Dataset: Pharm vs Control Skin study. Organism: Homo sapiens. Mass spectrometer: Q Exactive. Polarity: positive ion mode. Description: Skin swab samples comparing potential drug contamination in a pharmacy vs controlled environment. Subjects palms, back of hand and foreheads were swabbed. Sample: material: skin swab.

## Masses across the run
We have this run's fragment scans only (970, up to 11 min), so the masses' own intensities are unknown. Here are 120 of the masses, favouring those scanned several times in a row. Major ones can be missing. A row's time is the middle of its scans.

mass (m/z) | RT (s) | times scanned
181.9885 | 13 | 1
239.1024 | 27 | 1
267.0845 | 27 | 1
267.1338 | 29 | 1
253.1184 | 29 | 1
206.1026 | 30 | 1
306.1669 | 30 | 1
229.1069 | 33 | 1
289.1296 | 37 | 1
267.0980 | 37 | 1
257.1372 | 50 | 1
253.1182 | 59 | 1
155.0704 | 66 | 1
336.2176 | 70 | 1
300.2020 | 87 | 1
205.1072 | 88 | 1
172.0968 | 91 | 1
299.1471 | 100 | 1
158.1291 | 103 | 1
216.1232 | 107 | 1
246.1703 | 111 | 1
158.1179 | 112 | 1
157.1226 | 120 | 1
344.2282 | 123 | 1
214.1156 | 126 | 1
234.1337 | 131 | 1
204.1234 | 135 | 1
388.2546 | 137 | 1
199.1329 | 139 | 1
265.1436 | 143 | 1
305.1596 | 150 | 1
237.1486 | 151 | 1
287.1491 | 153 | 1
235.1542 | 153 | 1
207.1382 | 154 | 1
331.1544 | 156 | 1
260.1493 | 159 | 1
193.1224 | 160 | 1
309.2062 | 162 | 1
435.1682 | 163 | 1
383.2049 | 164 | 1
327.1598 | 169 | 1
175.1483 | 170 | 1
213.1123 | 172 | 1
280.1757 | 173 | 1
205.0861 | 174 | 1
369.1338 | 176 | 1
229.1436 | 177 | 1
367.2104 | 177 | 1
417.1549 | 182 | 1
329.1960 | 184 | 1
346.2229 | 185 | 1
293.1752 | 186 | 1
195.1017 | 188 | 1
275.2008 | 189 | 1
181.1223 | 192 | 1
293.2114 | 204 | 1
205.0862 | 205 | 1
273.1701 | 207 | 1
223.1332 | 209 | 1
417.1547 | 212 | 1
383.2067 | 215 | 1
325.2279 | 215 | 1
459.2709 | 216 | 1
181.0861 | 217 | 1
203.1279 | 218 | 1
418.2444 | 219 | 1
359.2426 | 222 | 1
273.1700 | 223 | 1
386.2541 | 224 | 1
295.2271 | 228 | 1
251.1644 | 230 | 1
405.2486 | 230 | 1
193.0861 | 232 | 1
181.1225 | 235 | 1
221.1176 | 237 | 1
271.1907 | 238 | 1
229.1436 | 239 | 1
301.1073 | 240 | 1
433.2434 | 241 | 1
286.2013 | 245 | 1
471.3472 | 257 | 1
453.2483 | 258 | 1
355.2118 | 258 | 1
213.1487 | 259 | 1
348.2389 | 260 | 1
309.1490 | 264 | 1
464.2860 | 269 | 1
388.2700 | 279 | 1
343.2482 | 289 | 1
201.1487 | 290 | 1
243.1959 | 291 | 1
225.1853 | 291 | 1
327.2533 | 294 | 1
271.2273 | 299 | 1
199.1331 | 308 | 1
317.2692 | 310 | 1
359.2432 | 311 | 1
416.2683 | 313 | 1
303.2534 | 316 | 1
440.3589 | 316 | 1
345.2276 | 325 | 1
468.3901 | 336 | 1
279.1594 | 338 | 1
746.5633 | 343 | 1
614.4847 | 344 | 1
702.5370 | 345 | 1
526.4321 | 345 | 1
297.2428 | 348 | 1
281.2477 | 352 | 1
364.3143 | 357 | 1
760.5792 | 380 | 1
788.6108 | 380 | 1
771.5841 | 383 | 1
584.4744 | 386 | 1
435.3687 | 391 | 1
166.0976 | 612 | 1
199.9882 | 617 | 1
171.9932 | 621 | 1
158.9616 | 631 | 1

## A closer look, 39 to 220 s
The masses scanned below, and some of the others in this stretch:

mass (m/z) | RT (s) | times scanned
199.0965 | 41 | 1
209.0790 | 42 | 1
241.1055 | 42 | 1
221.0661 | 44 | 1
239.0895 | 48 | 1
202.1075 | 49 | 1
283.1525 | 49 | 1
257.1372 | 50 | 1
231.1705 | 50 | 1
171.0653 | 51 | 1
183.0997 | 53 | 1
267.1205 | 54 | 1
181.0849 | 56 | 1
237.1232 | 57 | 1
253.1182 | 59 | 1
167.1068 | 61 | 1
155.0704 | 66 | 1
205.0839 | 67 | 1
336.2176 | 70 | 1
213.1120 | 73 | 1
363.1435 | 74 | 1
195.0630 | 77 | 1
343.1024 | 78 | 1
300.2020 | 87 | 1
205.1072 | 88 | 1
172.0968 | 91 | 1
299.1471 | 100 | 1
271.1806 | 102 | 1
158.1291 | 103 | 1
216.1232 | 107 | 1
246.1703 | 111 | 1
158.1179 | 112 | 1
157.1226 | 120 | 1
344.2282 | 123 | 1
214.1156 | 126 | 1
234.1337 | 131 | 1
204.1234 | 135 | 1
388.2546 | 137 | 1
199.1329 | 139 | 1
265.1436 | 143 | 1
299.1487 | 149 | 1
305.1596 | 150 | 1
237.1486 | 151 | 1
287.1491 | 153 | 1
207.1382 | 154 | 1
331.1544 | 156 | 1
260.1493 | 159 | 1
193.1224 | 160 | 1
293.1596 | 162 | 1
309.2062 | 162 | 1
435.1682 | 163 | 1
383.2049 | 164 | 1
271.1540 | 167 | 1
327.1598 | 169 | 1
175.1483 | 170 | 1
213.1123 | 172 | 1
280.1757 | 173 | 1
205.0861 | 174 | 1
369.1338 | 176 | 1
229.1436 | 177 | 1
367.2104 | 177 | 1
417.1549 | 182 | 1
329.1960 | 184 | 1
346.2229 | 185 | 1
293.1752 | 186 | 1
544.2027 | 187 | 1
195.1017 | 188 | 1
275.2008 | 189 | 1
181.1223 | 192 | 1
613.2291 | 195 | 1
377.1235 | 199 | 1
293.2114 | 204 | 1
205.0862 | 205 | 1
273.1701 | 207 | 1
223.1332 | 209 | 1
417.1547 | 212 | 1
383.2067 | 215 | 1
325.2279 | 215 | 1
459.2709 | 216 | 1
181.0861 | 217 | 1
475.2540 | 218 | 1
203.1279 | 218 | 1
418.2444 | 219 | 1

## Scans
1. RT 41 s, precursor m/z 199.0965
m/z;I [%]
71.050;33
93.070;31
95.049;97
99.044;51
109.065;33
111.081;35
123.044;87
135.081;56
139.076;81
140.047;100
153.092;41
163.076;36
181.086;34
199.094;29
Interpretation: Likely formula C10H14O4 ([M+H]+, ion C10H15O4+). A better scan would help confirm this.
Annotated peaks:
- 181.086 C10H13O3+
- 163.076 C10H11O2+
- 153.092 C9H13O2+
- 140.047 C7H8O3+•
- 139.076 C8H11O2+
- 135.081 C9H11O+
- 123.044 C7H7O2+
- 111.081 C7H11O+
- 109.065 C7H9O+
- 99.044 C5H7O2+
- 95.049 C6H7O+
- 93.070 C7H9+
- 71.050 C4H7O+

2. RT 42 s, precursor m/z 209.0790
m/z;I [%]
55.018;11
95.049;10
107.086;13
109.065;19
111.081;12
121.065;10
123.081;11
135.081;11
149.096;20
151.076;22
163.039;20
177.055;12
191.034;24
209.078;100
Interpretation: By mass alone: 151.076 C9H11O2+, 149.096 C10H13O+, 121.065 C8H9O+, 111.081 C7H11O+, 109.065 C7H9O+, 107.086 C8H11+, 95.049 C6H7O+, 55.018 C3H3O+.

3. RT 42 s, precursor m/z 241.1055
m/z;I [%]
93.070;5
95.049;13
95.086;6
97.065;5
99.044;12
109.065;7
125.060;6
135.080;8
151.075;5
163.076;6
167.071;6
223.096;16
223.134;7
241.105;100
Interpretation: Precursor loses H2O to 223.096. By mass alone: 167.071 C9H11O3+, 125.060 C7H9O2+, 109.065 C7H9O+, 99.044 C5H7O2+, 97.065 C6H9O+, 95.086 C7H11+, 95.049 C6H7O+, 93.070 C7H9+.

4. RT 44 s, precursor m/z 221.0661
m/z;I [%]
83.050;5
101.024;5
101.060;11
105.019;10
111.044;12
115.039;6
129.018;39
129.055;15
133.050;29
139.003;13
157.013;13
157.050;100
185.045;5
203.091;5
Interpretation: Likely formula C8H12O7 ([M+H]+, ion C8H13O7+). Class: Carboxylic acids and derivatives.
Possible structures for C8H12O7 [M+H]+ (probability):
- 2-(2-ethoxy-2-oxoethyl)-2-hydroxybutanedioic acid, CCOC(=O)CC(O)(CC(=O)O)C(=O)O: 7%
- 2-ethoxypropane-1,2,3-tricarboxylic acid, CCOC(CC(=O)O)(CC(=O)O)C(=O)O: 3%
- 3-ethoxycarbonyl-3-hydroxypentanedioic acid, CCOC(=O)C(O)(CC(=O)O)CC(=O)O: 3%
- something else: 87%
Annotated peaks:
- 185.045 C8H9O5+
- 157.050 C7H9O4+
- 157.013 C6H5O5+
- 133.050 C5H9O4+
- 129.055 C6H9O3+
- 129.018 C5H5O4+
- 115.039 C5H7O3+
- 111.044 C6H7O2+
- 105.019 C3H5O4+
- 101.060 C5H9O2+
- 101.024 C4H5O3+
- 83.050 C5H7O+

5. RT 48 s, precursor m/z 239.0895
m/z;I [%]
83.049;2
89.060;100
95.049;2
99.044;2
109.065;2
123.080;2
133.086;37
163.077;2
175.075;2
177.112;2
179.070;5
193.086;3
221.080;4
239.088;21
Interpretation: Tentative composition C10H16NaO5+. This ion alone may not settle the call.
Annotated peaks:
- 239.088 precursor
- 179.070 C10H11O3+
- 133.086 C6H13O3+
- 89.060 C4H9O2+

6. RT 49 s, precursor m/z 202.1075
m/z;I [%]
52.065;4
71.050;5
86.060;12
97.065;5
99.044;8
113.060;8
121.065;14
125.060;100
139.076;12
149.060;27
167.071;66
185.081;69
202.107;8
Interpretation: The ion is C9H16NO4+.
Annotated peaks:
- 202.107 precursor
- 185.081 C9H13O4+
- 167.071 C9H11O3+
- 149.060 C9H9O2+
- 139.076 C8H11O2+
- 125.060 C7H9O2+
- 121.065 C8H9O+
- 113.060 C6H9O2+
- 99.044 C5H7O2+
- 97.065 C6H9O+
- 71.050 C4H7O+

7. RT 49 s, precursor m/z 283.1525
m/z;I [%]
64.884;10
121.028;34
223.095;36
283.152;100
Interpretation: Tentative composition C13H24NaO5+. A better scan would help confirm this.
Annotated peaks:
- 283.152 precursor
- 223.095 C10H16NaO4+
- 121.028 C7H5O2+

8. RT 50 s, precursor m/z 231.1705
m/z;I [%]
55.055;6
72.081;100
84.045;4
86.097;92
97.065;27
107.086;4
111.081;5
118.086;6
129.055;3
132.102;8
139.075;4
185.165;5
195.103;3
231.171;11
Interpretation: [M+H]+ of C11H22N2O3; a weak lead is ValylIsoleucine, CCC(C)C(NC(=O)C(N)C(C)C)C(=O)O or something close to it. Class: Carboxylic acids and derivatives.
Annotated peaks:
- 231.171 precursor
- 185.165 C10H21N2O+
- 139.075 C8H11O2+
- 132.102 C6H14NO2+
- 118.086 C5H12NO2+
- 111.081 C7H11O+
- 107.086 C8H11+
- 97.065 C6H9O+
- 86.097 C5H12N+
- 84.045 C4H6NO+
- 72.081 C4H10N+
- 55.055 C4H7+

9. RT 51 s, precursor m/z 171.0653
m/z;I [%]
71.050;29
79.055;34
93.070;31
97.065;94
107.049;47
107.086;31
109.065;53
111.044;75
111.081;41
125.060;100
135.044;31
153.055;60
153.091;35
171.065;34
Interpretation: Likely formula C8H10O4 ([M+H]+, ion C8H11O4+).
Possible structures for C8H10O4 [M+H]+ (probability):
- 3,4-dihydroxyphenylglycol, OCC(O)c1ccc(O)c(O)c1: 7%
- 1,6-dihydroxy-2-methylcyclohexa-2,4-dienecarboxylic acid, CC1=CC=CC(O)C1(O)C(=O)O: 3%
- something else: 90%
Annotated peaks:
- 171.065 precursor
- 153.055 C8H9O3+
- 135.044 C8H7O2+
- 125.060 C7H9O2+
- 111.044 C6H7O2+
- 109.065 C7H9O+
- 107.049 C7H7O+
- 97.065 C6H9O+
- 93.070 C7H9+
- 79.055 C6H7+
- 71.050 C4H7O+

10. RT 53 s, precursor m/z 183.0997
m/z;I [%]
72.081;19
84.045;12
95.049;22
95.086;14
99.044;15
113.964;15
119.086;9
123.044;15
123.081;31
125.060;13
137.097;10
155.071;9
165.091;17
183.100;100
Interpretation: Tentative composition C6H11N6O+.

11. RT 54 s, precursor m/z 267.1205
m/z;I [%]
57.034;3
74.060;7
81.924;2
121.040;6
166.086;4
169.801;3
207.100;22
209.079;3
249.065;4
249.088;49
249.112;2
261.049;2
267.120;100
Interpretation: Tentative composition C12H20NaO5+.

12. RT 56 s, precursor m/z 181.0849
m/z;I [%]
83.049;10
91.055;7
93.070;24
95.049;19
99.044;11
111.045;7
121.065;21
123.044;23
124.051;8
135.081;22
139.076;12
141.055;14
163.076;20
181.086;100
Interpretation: Tentative composition C10H13O3+.
Annotated peaks:
- 181.086 precursor
- 163.076 C10H11O2+
- 141.055 C7H9O3+
- 139.076 C8H11O2+
- 135.081 C9H11O+
- 124.051 C7H8O2+•
- 123.044 C7H7O2+
- 121.065 C8H9O+
- 111.045 C6H7O2+
- 99.044 C5H7O2+
- 95.049 C6H7O+
- 93.070 C7H9+
- 91.055 C7H7+
- 83.049 C5H7O+

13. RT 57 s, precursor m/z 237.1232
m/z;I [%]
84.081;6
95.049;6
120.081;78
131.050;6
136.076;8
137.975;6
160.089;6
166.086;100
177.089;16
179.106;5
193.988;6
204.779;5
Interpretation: Likely formula C12H16N2O3 ([M+H]+, ion C12H17N2O3+). Class: Carboxylic acids and derivatives.
Possible structures for C12H16N2O3 [M+H]+ (probability):
- Ala-phe, CC(N)C(=O)NC(Cc1ccccc1)C(=O)O: 30%
- something else: 70%
Annotated peaks:
- 166.086 C9H12NO2+
- 136.076 C8H10NO+
- 131.050 C9H7O+
- 120.081 C8H10N+
- 95.049 C6H7O+
- 84.081 C5H10N+

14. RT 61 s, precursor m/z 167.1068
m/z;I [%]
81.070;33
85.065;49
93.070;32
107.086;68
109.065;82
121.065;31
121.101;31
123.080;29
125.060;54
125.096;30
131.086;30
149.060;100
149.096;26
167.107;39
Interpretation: The ion is C10H15O2+. Possibly formed in the source.
Annotated peaks:
- 167.107 precursor
- 149.096 C10H13O+
- 131.086 C10H11+
- 125.096 C8H13O+
- 125.060 C7H9O2+
- 121.101 C9H13+
- 121.065 C8H9O+
- 109.065 C7H9O+
- 107.086 C8H11+
- 93.070 C7H9+
- 85.065 C5H9O+
- 81.070 C6H9+

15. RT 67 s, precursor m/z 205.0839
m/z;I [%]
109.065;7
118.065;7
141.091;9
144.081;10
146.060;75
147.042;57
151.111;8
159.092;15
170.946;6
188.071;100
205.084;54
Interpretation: The ion is C10H14NaO3+. This ion alone may not settle the call. Much of the strong signal is not assigned to this ion.

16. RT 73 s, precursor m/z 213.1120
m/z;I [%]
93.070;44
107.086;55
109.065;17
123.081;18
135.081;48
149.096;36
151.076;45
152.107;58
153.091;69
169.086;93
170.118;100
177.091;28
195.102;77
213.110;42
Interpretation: The ion is C11H17O4+.
Annotated peaks:
- 213.110 precursor
- 195.102 C11H15O3+
- 177.091 C11H13O2+
- 169.086 C9H13O3+
- 153.091 C9H13O2+
- 151.076 C9H11O2+
- 149.096 C10H13O+
- 135.081 C9H11O+
- 109.065 C7H9O+
- 107.086 C8H11+
- 93.070 C7H9+

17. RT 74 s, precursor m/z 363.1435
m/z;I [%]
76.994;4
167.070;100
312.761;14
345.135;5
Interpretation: The ion is C19H23O7+. A better scan would help confirm this.
Annotated peaks:
- 167.070 C9H11O3+

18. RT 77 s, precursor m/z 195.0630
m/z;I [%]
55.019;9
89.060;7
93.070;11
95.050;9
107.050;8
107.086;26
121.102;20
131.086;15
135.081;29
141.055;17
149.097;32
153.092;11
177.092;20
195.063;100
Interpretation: Tentative composition C8H12NaO4+.

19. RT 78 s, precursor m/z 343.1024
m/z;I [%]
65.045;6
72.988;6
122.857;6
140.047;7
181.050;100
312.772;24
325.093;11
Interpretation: [M+H-H2O]+ of C15H20O10; a weak lead is COc1cc(C(=O)OCC2OC(O)C(O)C(O)C2O)cc(OC)c1O or something close to it.
Possible structures for C15H20O10 [M+H-H2O]+ (probability):
- COc1cc(C(=O)OCC2OC(O)C(O)C(O)C2O)cc(OC)c1O: 48%
- Benzoic acid + 1O, 2MeO, O-Hex, COc1cc(C(=O)OC2OC(CO)C(O)C(O)C2O)cc(OC)c1O: 4%
- something else: 48%
Annotated peaks:
- 325.093 C15H17O8+
- 181.050 C9H9O4+

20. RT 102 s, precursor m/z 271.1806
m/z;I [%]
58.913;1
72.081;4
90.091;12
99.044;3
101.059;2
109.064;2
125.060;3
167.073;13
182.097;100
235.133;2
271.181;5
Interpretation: Likely Doxylamine, CN(C)CCOC(C)(c1ccccc1)c1ccccn1 (C17H22N2O, [M+H]+). Class: Benzene and substituted derivatives.
Possible structures for C17H22N2O [M+H]+ (probability):
- Doxylamine, CN(C)CCOC(C)(c1ccccc1)c1ccccn1: 87%
- something else: 13%
Annotated peaks:
- 271.181 precursor
- 182.097 C13H12N+ (*C(C)(c1ccccc1)c1ccccn1)
- 167.073 C12H9N+•
- 90.091 C4H12NO+ (*OCCN(C)C)

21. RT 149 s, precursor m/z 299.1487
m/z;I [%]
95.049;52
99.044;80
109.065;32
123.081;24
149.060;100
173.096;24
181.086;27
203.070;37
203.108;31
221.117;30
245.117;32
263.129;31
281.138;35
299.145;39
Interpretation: Tentative composition C15H23O6+.
Annotated peaks:
- 281.138 C15H21O5+
- 263.129 C15H19O4+
- 245.117 C15H17O3+
- 221.117 C13H17O3+
- 203.108 C13H15O2+
- 203.070 C12H11O3+
- 181.086 C10H13O3+
- 173.096 C12H13O+
- 149.060 C9H9O2+
- 109.065 C7H9O+
- 99.044 C5H7O2+
- 95.049 C6H7O+

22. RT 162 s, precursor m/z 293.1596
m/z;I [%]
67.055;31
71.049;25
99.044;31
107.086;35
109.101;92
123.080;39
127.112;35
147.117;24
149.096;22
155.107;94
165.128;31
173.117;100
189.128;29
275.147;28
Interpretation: A weak lead: MG 10:1;O3, C13H24O7, [M+H]+.
Annotated peaks:
- 173.117 C9H17O3+
- 165.128 C11H17O+
- 155.107 C9H15O2+
- 149.096 C10H13O+
- 147.117 C11H15+
- 127.112 C8H15O+
- 109.101 C8H13+
- 107.086 C8H11+
- 99.044 C5H7O2+
- 71.049 C4H7O+
- 67.055 C5H7+

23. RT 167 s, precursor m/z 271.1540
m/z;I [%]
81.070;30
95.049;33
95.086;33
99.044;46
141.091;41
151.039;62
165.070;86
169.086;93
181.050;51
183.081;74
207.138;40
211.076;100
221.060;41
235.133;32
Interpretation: Likely formula C14H22O5 ([M+H]+, ion C14H23O5+).
Annotated peaks:
- 235.133 C14H19O3+
- 207.138 C13H19O2+
- 183.081 C13H11O+
- 169.086 C9H13O3+
- 141.091 C8H13O2+
- 99.044 C5H7O2+
- 95.086 C7H11+
- 95.049 C6H7O+
- 81.070 C6H9+

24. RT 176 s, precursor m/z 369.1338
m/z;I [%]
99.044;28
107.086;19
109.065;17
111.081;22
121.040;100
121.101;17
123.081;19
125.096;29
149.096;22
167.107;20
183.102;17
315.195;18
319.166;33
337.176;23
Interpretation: By mass alone: 167.107 C10H15O2+, 149.096 C10H13O+, 125.096 C8H13O+, 121.101 C9H13+, 111.081 C7H11O+, 109.065 C7H9O+, 107.086 C8H11+, 99.044 C5H7O2+.

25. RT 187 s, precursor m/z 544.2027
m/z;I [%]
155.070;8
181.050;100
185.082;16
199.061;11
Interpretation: [M+NH4]+ of C24H30O13; a weak lead is COc1cc(C(=O)OCC2OC(Oc3cc(OC)c(OC)c(OC)c3)C(O)C(O)C2O)cc(OC)c1O or something close to it. Class: Tannins.
Possible structures for C24H30O13 [M+NH4]+ (probability):
- COc1cc(C(=O)OCC2OC(Oc3cc(OC)c(OC)c(OC)c3)C(O)C(O)C2O)cc(OC)c1O: 38%
- something else: 62%
Annotated peaks:
- 199.061 C9H11O5+
- 185.082 C9H13O4+
- 181.050 C9H9O4+
- 155.070 C8H11O3+

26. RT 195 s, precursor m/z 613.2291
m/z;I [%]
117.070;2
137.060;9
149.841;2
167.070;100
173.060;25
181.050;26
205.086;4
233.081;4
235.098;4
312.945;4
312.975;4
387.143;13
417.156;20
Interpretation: Tentative composition C32H37O12+. Class: Furanoid lignans.
Annotated peaks:
- 417.156 C22H25O8+
- 387.143 C21H23O7+
- 235.098 C13H15O4+
- 233.081 C13H13O4+
- 205.086 C12H13O3+
- 181.050 C9H9O4+
- 173.060 C11H9O2+
- 167.070 C9H11O3+
- 137.060 C8H9O2+

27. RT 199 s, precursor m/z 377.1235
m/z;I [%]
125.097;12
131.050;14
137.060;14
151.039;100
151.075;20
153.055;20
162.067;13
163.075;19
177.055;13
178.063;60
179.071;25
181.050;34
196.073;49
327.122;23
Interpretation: Likely formula C19H20O8 ([M+H]+, ion C19H21O8+).
Annotated peaks:
- 196.073 C10H12O4+•
- 181.050 C9H9O4+
- 179.071 C10H11O3+
- 178.063 C10H10O3+•
- 177.055 C10H9O3+
- 163.075 C10H11O2+
- 162.067 C10H10O2+•
- 153.055 C8H9O3+
- 151.075 C9H11O2+
- 151.039 C8H7O3+
- 137.060 C8H9O2+
- 131.050 C9H7O+
- 125.097 C8H13O+

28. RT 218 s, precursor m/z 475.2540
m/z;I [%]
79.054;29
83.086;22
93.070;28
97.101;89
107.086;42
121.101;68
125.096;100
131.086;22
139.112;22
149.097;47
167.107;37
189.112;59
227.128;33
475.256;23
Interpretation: Formula candidates: C23H39O10+, score 0.86. Under C23H39O10+: fragments: 227.128 C12H19O4+, 189.112 C9H17O4+, 167.107 C10H15O2+, 149.097 C10H13O+, 139.112 C9H15O+, 131.086 C10H11+, 125.096 C8H13O+, 121.101 C9H13+, 107.086 C8H11+, 97.101 C7H13+, 93.070 C7H9+, 83.086 C6H11+, 79.054 C6H7+.

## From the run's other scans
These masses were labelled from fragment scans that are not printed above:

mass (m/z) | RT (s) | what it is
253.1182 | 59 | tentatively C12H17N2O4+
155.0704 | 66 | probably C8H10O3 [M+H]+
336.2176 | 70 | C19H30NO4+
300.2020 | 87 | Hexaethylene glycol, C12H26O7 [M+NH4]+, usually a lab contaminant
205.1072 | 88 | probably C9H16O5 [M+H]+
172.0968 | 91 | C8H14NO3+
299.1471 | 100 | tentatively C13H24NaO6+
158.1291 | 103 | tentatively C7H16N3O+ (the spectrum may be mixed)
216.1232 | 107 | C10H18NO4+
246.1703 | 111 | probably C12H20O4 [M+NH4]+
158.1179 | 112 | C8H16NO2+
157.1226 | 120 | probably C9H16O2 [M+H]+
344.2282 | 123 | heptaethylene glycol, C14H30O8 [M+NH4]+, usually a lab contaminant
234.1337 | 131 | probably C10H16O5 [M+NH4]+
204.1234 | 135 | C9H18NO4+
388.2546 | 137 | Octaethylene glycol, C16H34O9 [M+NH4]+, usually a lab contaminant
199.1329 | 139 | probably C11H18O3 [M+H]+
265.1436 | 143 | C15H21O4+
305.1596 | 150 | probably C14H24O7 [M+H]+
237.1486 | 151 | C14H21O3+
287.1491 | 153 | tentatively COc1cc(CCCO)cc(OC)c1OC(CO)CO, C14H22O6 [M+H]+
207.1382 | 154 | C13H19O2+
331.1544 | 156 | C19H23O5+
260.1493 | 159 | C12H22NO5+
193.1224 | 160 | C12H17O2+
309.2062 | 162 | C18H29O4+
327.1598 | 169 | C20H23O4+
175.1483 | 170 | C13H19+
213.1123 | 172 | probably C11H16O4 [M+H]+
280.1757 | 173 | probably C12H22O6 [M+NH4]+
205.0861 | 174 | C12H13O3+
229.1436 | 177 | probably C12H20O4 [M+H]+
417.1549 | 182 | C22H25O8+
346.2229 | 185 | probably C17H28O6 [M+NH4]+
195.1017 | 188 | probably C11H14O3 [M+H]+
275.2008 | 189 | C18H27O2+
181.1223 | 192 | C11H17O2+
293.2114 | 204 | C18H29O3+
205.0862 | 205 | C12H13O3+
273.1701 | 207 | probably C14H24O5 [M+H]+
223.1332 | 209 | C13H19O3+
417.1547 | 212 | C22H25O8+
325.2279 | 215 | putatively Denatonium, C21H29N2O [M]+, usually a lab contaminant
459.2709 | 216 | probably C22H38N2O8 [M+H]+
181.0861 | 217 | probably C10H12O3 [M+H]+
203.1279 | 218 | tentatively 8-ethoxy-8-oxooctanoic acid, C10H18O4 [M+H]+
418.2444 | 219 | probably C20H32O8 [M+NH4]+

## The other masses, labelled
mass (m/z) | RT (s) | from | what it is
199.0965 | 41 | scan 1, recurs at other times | probably C10H14O4 [M+H]+ (perhaps background, or a peak's tail)
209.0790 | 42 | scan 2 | not assigned
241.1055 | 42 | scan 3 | not assigned
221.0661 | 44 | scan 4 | probably C8H12O7 [M+H]+
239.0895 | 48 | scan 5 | tentatively C10H16NaO5+
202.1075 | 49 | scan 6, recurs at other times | C9H16NO4+ (perhaps background, or a peak's tail)
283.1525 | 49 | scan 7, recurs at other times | tentatively C13H24NaO5+ (perhaps background, or a peak's tail)
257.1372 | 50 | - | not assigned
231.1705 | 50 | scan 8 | tentatively ValylIsoleucine or an isomer, C11H22N2O3 [M+H]+
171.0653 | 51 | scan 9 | probably C8H10O4 [M+H]+
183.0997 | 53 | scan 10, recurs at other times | tentatively C6H11N6O+ (perhaps background, or a peak's tail)
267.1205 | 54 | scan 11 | tentatively C12H20NaO5+
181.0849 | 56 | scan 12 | tentatively C10H13O3+
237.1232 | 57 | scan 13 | probably C12H16N2O3 [M+H]+
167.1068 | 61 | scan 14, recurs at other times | C10H15O2+ (perhaps background, or a peak's tail)
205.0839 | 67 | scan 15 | probably C10H14NaO3+ (the spectrum may be mixed)
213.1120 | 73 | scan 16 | C11H17O4+
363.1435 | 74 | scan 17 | probably C19H23O7+
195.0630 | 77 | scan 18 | tentatively C8H12NaO4+
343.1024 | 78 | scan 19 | tentatively COc1cc(C(=O)OCC2OC(O)C(O)C(O)C2O)cc(OC)c1O or an isomer, C15H20O10 [M+H-H2O]+
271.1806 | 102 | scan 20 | likely Doxylamine, C17H22N2O [M+H]+
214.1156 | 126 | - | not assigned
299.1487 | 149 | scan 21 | tentatively C15H23O6+
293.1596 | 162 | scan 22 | tentatively MG 10:1;O3, C13H24O7 [M+H]+
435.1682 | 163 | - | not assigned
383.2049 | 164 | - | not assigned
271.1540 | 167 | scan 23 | probably C14H22O5 [M+H]+
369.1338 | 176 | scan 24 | not assigned
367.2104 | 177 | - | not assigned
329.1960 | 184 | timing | probably [M+H]+ of the molecule that gives 346.2229 (C17H28O6)
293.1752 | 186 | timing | probably [M+H-2H2O]+ of the molecule that gives 346.2229 (C17H28O6)
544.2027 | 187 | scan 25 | tentatively COc1cc(C(=O)OCC2OC(Oc3cc(OC)c(OC)c(OC)c3)C(O)C(O)C2O)cc(OC)c1O or an isomer, C24H30O13 [M+NH4]+
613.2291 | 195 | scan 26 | tentatively C32H37O12+
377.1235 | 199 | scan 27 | probably C19H20O8 [M+H]+
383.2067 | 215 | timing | probably [M+H-H2O]+ of the molecule that gives 418.2444 (C20H32O8)
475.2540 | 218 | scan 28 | not assigned

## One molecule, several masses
- At 185 s, 3 masses probably come from one molecule, C17H28O6: 346.2229 [M+NH4]+, 329.1960 [M+H]+ and 293.1752 [M+H-2H2O]+.
- At 219 s, 2 masses probably come from one molecule, C20H32O8: 418.2444 [M+NH4]+ and 383.2067 [M+H-H2O]+.